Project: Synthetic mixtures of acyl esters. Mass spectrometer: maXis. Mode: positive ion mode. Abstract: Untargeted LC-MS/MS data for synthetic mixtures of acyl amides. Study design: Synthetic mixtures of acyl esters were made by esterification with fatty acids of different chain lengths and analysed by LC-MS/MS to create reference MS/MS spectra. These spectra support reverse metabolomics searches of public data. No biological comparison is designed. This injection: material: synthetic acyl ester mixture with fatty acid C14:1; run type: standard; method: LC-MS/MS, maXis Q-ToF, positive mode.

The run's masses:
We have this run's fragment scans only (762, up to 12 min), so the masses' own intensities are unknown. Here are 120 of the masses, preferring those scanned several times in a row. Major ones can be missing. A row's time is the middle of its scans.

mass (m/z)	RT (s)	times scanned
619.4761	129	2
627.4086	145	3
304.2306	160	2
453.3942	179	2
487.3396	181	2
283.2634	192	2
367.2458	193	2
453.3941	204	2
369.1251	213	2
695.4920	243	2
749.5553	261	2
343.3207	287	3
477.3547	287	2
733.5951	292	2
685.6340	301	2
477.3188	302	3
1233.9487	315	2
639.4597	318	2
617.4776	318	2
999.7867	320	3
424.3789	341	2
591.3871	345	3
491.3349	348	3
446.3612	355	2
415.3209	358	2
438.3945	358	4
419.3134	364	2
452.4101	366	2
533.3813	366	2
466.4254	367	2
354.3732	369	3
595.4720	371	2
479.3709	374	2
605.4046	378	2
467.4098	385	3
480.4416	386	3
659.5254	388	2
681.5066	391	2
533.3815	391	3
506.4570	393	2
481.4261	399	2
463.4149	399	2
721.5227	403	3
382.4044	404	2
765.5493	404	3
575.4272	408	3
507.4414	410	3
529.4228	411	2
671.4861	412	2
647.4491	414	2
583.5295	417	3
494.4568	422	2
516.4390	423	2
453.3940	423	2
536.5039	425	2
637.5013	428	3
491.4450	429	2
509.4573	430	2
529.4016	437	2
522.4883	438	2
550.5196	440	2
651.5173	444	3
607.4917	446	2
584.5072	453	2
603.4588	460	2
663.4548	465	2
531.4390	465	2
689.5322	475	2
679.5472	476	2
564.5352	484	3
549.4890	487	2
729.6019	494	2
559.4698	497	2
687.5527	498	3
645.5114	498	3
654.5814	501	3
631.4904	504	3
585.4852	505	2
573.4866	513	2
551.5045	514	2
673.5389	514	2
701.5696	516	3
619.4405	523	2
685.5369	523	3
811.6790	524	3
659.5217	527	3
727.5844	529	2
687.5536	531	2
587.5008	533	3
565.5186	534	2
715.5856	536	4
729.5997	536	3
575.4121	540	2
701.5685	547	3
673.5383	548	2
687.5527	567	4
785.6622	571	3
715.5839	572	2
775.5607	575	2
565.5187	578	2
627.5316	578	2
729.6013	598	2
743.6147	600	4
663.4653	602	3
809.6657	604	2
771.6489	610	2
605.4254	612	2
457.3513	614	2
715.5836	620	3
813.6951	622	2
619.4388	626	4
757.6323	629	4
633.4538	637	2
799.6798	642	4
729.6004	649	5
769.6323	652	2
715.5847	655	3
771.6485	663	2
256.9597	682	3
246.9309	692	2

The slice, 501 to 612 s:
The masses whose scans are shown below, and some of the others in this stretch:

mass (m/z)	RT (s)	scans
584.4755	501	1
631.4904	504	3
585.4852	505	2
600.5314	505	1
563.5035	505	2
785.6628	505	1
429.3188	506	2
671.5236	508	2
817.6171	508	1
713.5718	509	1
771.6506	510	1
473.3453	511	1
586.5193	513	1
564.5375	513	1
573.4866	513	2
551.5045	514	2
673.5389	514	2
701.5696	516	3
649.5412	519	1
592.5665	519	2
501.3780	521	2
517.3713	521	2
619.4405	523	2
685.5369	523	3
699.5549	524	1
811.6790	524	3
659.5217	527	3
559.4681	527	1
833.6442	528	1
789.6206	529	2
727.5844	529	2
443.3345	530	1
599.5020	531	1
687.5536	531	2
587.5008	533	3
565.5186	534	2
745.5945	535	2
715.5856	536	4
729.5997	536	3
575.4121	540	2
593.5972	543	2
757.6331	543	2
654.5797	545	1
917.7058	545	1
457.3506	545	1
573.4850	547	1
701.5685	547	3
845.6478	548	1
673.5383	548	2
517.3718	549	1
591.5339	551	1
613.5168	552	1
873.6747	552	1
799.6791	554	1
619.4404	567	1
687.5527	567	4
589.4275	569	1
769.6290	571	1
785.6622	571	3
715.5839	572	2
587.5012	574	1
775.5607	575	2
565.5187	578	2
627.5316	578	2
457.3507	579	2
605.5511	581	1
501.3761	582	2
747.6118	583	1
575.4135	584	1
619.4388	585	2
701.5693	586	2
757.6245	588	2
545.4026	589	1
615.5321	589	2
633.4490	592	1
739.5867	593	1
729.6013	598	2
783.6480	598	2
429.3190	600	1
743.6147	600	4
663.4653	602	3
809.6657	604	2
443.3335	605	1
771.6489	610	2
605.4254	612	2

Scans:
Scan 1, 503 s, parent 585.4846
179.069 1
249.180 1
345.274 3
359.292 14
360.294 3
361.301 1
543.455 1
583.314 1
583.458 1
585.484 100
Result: C36H66NaO4+; most likely C36H66O4 as [M+Na]+. No structure assigned. Another ion of the same compound would help confirm this.
Fragment ions: 179.069 C10H11O3+; 345.274 C21H38NaO2+; 359.292 C22H40NaO2+; 585.484 C36H66NaO4+ precursor

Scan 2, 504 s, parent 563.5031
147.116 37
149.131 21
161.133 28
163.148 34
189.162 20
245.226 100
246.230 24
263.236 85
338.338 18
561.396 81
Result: Comes out with scan 1, and together they fit one molecule, C36H66O4, as [M+Na]+ there and [M+H]+ here. That would make the ion C36H67O4+.
Fragment ions: 147.116 C11H15+; 163.148 C12H19+; 189.162 C14H21+; 245.226 C18H29+; 263.236 C18H31O+

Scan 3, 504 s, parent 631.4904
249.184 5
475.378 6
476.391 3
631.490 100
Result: Ion formula C37H68NaO6+; adduct and structure open. Another ion of the same compound would help confirm this.
Fragment ions: 249.184 C16H25O2+; 475.378 C30H51O4+; 631.490 C37H68NaO6+ precursor

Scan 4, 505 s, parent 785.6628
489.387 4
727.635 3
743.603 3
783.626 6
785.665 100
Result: Tentative composition C50H89O6+. A better scan would help confirm this.

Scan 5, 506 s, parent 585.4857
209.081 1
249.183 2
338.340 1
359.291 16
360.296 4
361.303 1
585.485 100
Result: C36H66NaO4+; most likely C36H66O4 as [M+Na]+. No structure assigned. Another ion of the same compound would help confirm this.
Fragment ions: 249.183 C14H26NaO2+; 359.291 C22H40NaO2+; 585.485 C36H66NaO4+ precursor

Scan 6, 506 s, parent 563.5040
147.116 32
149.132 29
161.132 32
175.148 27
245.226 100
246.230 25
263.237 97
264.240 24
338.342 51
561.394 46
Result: Comes out with scan 1, and together they fit one molecule, C36H66O4, as [M+Na]+ there and [M+H]+ here. That would make the ion C36H67O4+.
Fragment ions: 147.116 C11H15+; 149.132 C11H17+; 161.132 C12H17+; 175.148 C13H19+; 245.226 C18H29+; 263.237 C18H31O+

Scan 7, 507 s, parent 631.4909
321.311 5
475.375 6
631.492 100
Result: Ion formula C37H68NaO6+; adduct and structure open. Another ion of the same compound would help confirm this.
Fragment ions: 321.311 C20H42NaO+; 475.375 C28H52NaO4+; 631.492 C37H68NaO6+ precursor

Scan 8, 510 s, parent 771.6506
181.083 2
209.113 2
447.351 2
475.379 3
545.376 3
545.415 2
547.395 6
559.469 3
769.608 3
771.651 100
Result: Tentative composition C49H87O6+. A better scan would help confirm this.

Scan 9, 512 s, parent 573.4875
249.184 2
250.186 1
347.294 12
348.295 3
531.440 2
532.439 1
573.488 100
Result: Mass differences fit C3H6 to 531.440. Formula candidates: C37H65O4+ 0.76. Top candidate: [M+H]+ of C37H64O4. Under C37H65O4+: assigned product ions: 531.440 C34H59O4+, 347.294 C23H39O2+, 249.184 C16H25O2+. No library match.

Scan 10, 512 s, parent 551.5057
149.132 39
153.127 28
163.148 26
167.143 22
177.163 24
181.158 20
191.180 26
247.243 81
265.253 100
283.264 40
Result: Ion formula C35H67O4+; adduct and structure open.

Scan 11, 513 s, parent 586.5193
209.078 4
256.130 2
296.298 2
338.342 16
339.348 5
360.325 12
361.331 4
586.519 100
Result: Formula candidates: C38H68NO3+ 0.59. Top candidate: [M+H]+ of C38H67NO3. Under C38H68NO3+: fragments: 360.325 C24H42NO+, 338.342 C22H44NO+. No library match.

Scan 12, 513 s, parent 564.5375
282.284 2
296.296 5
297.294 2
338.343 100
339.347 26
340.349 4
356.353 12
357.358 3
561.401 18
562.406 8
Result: Tentative composition C36H70NO3+. A better scan would help confirm this.

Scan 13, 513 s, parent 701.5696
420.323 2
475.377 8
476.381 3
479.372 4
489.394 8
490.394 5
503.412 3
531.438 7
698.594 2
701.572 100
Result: Tentative composition C44H77O6+. A better scan would help confirm this.
Fragment ions: 420.323 C26H44O4+•; 475.377 C30H51O4+; 479.372 C29H51O5+; 489.394 C31H53O4+; 531.438 C34H59O4+; 701.572 C44H77O6+ precursor

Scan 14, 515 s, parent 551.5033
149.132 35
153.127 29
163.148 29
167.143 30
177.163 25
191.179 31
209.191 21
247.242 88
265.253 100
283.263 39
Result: Ion formula C35H67O4+; adduct and structure open.
Fragment ions: 149.132 C11H17+; 153.127 C10H17O+; 163.148 C12H19+; 167.143 C11H19O+; 177.163 C13H21+; 191.179 C14H23+; 247.242 C18H31+; 265.253 C18H33O+; 283.263 C18H35O2+

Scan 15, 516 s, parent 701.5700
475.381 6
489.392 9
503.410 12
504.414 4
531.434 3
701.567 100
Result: Tentative composition C44H77O6+. A better scan would help confirm this.

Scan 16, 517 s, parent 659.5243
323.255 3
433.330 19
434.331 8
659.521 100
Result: Tentative composition C41H71O6+.
Fragment ions: 433.330 C27H45O4+; 659.521 C41H71O6+ precursor

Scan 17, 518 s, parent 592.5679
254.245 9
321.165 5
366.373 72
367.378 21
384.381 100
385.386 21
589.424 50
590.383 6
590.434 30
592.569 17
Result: A weak lead: Cer 38:2;O2, C38H73NO3, [M+H]+.
Fragment ions: 366.373 C24H48NO+; 384.381 C24H50NO2+; 592.569 C38H74NO3+ precursor

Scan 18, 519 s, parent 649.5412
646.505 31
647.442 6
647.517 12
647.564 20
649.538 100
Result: Reads as inorganic or metal-containing ion.

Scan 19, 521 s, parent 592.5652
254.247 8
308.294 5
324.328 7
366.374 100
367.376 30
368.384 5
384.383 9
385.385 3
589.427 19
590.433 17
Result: Tentative composition C38H74NO3+.

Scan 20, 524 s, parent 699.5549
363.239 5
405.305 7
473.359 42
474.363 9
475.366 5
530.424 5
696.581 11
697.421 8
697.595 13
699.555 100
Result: Tentative composition C44H75O6+. A better scan would help confirm this.

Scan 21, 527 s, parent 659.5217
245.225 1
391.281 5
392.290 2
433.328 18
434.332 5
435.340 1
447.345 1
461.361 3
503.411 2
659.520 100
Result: Tentative composition C41H71O6+. A better scan would help confirm this.

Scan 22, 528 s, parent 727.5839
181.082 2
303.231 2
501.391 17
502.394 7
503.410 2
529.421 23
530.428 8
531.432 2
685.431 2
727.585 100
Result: C44H80NaO6+; most likely C44H80O6 as [M+Na]+. No structure assigned.
Fragment ions: 181.082 C8H14NaO3+; 303.231 C20H31O2+; 503.410 C32H55O4+; 529.421 C32H58NaO4+; 727.585 C44H80NaO6+ precursor

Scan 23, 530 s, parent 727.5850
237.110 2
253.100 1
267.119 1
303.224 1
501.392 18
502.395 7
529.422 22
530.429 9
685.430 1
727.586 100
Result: C44H80NaO6+; most likely C44H80O6 as [M+Na]+. No structure assigned.
Fragment ions: 267.119 C12H20NaO5+; 727.586 C44H80NaO6+ precursor

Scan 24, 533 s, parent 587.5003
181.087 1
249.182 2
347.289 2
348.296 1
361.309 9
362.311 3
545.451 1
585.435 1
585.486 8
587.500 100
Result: C36H68NaO4+; most likely C36H68O4 as [M+Na]+. No structure assigned.

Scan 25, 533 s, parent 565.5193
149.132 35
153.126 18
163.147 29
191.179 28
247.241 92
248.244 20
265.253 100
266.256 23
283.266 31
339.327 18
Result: Appears at about the same time as scan 24, and the two masses fit one molecule, C36H68O4, as [M+Na]+ there and [M+H]+ here. So this ion is probably C36H69O4+.
Fragment ions: 149.132 C11H17+; 163.147 C12H19+; 191.179 C14H23+; 247.241 C18H31+; 265.253 C18H33O+

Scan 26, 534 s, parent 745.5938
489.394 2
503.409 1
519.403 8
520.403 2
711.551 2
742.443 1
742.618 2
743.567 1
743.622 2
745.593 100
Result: Formula candidates: C44H82NaO7+ 0.09. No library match.

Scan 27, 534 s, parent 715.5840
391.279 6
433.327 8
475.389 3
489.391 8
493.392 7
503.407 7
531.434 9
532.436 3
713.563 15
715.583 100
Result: Ion formula C43H80NaO6+; adduct and structure open. A better scan would help confirm this.

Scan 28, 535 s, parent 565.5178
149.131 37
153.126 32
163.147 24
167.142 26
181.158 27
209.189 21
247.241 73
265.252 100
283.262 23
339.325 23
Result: Comes out with scan 24, and together they fit one molecule, C36H68O4, as [M+Na]+ there and [M+H]+ here. That would make the ion C36H69O4+.
Fragment ions: 153.126 C10H17O+; 167.142 C11H19O+; 181.158 C12H21O+; 209.189 C14H25O+; 247.241 C18H31+; 265.252 C18H33O+; 283.262 C18H35O2+; 339.325 C22H43O2+

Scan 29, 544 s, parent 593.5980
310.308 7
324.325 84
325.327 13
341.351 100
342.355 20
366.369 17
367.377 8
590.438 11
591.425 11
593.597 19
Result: C38H77N2O2+; most likely C38H76N2O2 as [M+H]+. No structure assigned. Likely class: Fatty Acyls.
Possible structures for C38H76N2O2 [M+H]+ (probability): CCCCCCCCCCCCCCCCC(=O)NCCCCNC(=O)CCCCCCCCCCCCCCCC (in silico) 14%; something else 86%
Fragment ions: 324.325 C21H42NO+; 341.351 C21H45N2O+; 593.597 C38H77N2O2+ precursor

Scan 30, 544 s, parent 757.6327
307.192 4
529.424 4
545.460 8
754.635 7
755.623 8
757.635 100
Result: Tentative composition C48H85O6+. A better scan would help confirm this.

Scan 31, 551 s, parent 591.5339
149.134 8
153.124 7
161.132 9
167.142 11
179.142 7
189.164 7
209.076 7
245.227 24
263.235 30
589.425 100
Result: Tentative composition C38H71O4+. A better scan would help confirm this.

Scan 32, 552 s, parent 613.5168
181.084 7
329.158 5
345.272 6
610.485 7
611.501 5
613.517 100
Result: Tentative composition C40H69O4+. A better scan would help confirm this.

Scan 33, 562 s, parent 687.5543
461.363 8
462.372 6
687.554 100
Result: Tentative composition C41H76NaO6+. Another ion of the same compound would help confirm this.
Fragment ions: 461.363 C29H49O4+; 687.554 C41H76NaO6+ precursor

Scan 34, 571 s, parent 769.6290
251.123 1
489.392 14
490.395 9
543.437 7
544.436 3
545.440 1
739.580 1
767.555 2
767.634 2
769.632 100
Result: C47H86NaO6+; most likely C47H86O6 as [M+Na]+. No structure assigned. A better scan would help confirm this.
Fragment ions: 489.392 C31H53O4+; 543.437 C33H60NaO4+; 739.580 C45H80NaO6+ (C2H6 lost); 769.632 C47H86NaO6+ precursor

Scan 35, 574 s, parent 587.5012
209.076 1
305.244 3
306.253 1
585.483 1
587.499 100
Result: Ion formula C36H68NaO4+; adduct and structure open.
Fragment ions: 305.244 C18H34NaO2+; 587.499 C36H68NaO4+ precursor

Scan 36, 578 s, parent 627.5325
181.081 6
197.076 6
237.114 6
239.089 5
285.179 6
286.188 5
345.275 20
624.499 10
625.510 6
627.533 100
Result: Tentative composition C39H72NaO4+. A better scan would help confirm this.

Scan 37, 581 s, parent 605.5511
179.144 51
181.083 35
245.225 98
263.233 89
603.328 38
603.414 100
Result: Tentative composition C39H73O4+.

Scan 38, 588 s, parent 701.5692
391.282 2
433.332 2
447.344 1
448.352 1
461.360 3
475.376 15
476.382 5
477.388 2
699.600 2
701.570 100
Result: C42H78NaO6+; most likely C42H78O6 as [M+Na]+. No structure assigned.
Fragment ions: 391.282 C22H40NaO4+; 447.344 C26H48NaO4+; 475.376 C30H51O4+; 701.570 C42H78NaO6+ precursor

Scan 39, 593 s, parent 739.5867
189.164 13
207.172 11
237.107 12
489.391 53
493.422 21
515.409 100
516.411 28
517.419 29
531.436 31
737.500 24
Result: Tentative composition C47H79O6+.

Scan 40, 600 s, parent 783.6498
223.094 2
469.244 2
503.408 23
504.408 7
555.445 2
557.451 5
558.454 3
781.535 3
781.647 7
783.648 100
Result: Tentative composition C48H88NaO6+.
Fragment ions: 223.094 C10H16NaO4+; 503.408 C32H55O4+; 557.451 C34H62NaO4+; 783.648 C48H88NaO6+ precursor

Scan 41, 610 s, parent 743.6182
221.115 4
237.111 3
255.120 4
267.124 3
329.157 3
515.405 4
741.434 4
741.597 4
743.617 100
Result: Tentative composition C45H84NaO6+. A better scan would help confirm this.
Fragment ions: 221.115 C11H18NaO3+; 237.111 C13H17O4+; 255.120 C11H20NaO5+; 515.405 C31H56NaO4+; 743.617 C45H84NaO6+ precursor

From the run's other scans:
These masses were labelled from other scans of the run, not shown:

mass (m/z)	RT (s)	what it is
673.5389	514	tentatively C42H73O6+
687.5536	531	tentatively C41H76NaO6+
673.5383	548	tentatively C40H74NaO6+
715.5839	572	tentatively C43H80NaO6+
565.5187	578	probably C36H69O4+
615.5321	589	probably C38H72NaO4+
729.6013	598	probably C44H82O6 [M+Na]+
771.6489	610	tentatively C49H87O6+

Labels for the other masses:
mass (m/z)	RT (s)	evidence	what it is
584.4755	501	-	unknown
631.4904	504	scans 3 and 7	probably C37H68NaO6+
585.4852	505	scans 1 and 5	probably C36H66O4 [M+Na]+
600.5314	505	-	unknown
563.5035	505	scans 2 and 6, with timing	probably [M+H]+ of the molecule that gives 585.4852 (C36H66O4)
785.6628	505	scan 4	tentatively C50H89O6+
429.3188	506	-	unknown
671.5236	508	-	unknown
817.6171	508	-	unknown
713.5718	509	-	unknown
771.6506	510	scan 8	tentatively C49H87O6+
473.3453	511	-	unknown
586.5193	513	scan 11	unknown
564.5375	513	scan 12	tentatively C36H70NO3+
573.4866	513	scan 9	unknown
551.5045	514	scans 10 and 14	probably C35H67O4+
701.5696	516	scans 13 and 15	tentatively C44H77O6+
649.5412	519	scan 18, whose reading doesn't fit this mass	unknown
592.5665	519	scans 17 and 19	tentatively Cer 38:2;O2, C38H73NO3 [M+H]+
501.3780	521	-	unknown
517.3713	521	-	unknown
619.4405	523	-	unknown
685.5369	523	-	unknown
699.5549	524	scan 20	tentatively C44H75O6+
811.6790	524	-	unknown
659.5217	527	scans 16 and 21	tentatively C41H71O6+
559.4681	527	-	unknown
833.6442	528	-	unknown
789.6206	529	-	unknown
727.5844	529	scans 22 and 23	probably C44H80O6 [M+Na]+
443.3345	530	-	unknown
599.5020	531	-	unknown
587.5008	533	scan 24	probably C36H68O4 [M+Na]+
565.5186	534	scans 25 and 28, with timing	probably [M+H]+ of the molecule that gives 587.5008 (C36H68O4)
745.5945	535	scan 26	unknown
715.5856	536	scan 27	probably C43H80NaO6+
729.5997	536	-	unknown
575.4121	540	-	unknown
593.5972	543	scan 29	probably C38H76N2O2 [M+H]+
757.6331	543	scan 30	tentatively C48H85O6+
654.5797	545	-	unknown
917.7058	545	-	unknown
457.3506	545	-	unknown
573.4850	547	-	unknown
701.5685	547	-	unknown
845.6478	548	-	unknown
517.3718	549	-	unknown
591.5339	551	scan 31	tentatively C38H71O4+
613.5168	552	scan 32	tentatively C40H69O4+
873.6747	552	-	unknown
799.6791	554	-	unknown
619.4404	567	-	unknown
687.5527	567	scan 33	tentatively C41H76NaO6+
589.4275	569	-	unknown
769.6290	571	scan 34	probably C47H86O6 [M+Na]+
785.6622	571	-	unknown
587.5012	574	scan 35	C36H68NaO4+
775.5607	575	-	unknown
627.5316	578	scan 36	tentatively C39H72NaO4+
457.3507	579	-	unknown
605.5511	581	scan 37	tentatively C39H73O4+
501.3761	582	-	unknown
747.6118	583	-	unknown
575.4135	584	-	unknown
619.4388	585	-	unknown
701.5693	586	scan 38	probably C42H78O6 [M+Na]+
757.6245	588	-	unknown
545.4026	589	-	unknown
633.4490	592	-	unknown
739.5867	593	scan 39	tentatively C47H79O6+
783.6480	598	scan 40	tentatively C48H88NaO6+
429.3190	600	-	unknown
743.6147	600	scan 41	tentatively C45H84NaO6+
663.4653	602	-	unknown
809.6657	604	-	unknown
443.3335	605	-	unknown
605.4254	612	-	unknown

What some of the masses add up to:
- At 505 s, 2 masses probably come from one molecule, C36H66O4: 585.4852 [M+Na]+ and 563.5035 [M+H]+.
- At 533 s, 2 masses probably come from one molecule, C36H68O4: 587.5008 [M+Na]+ and 565.5186 [M+H]+.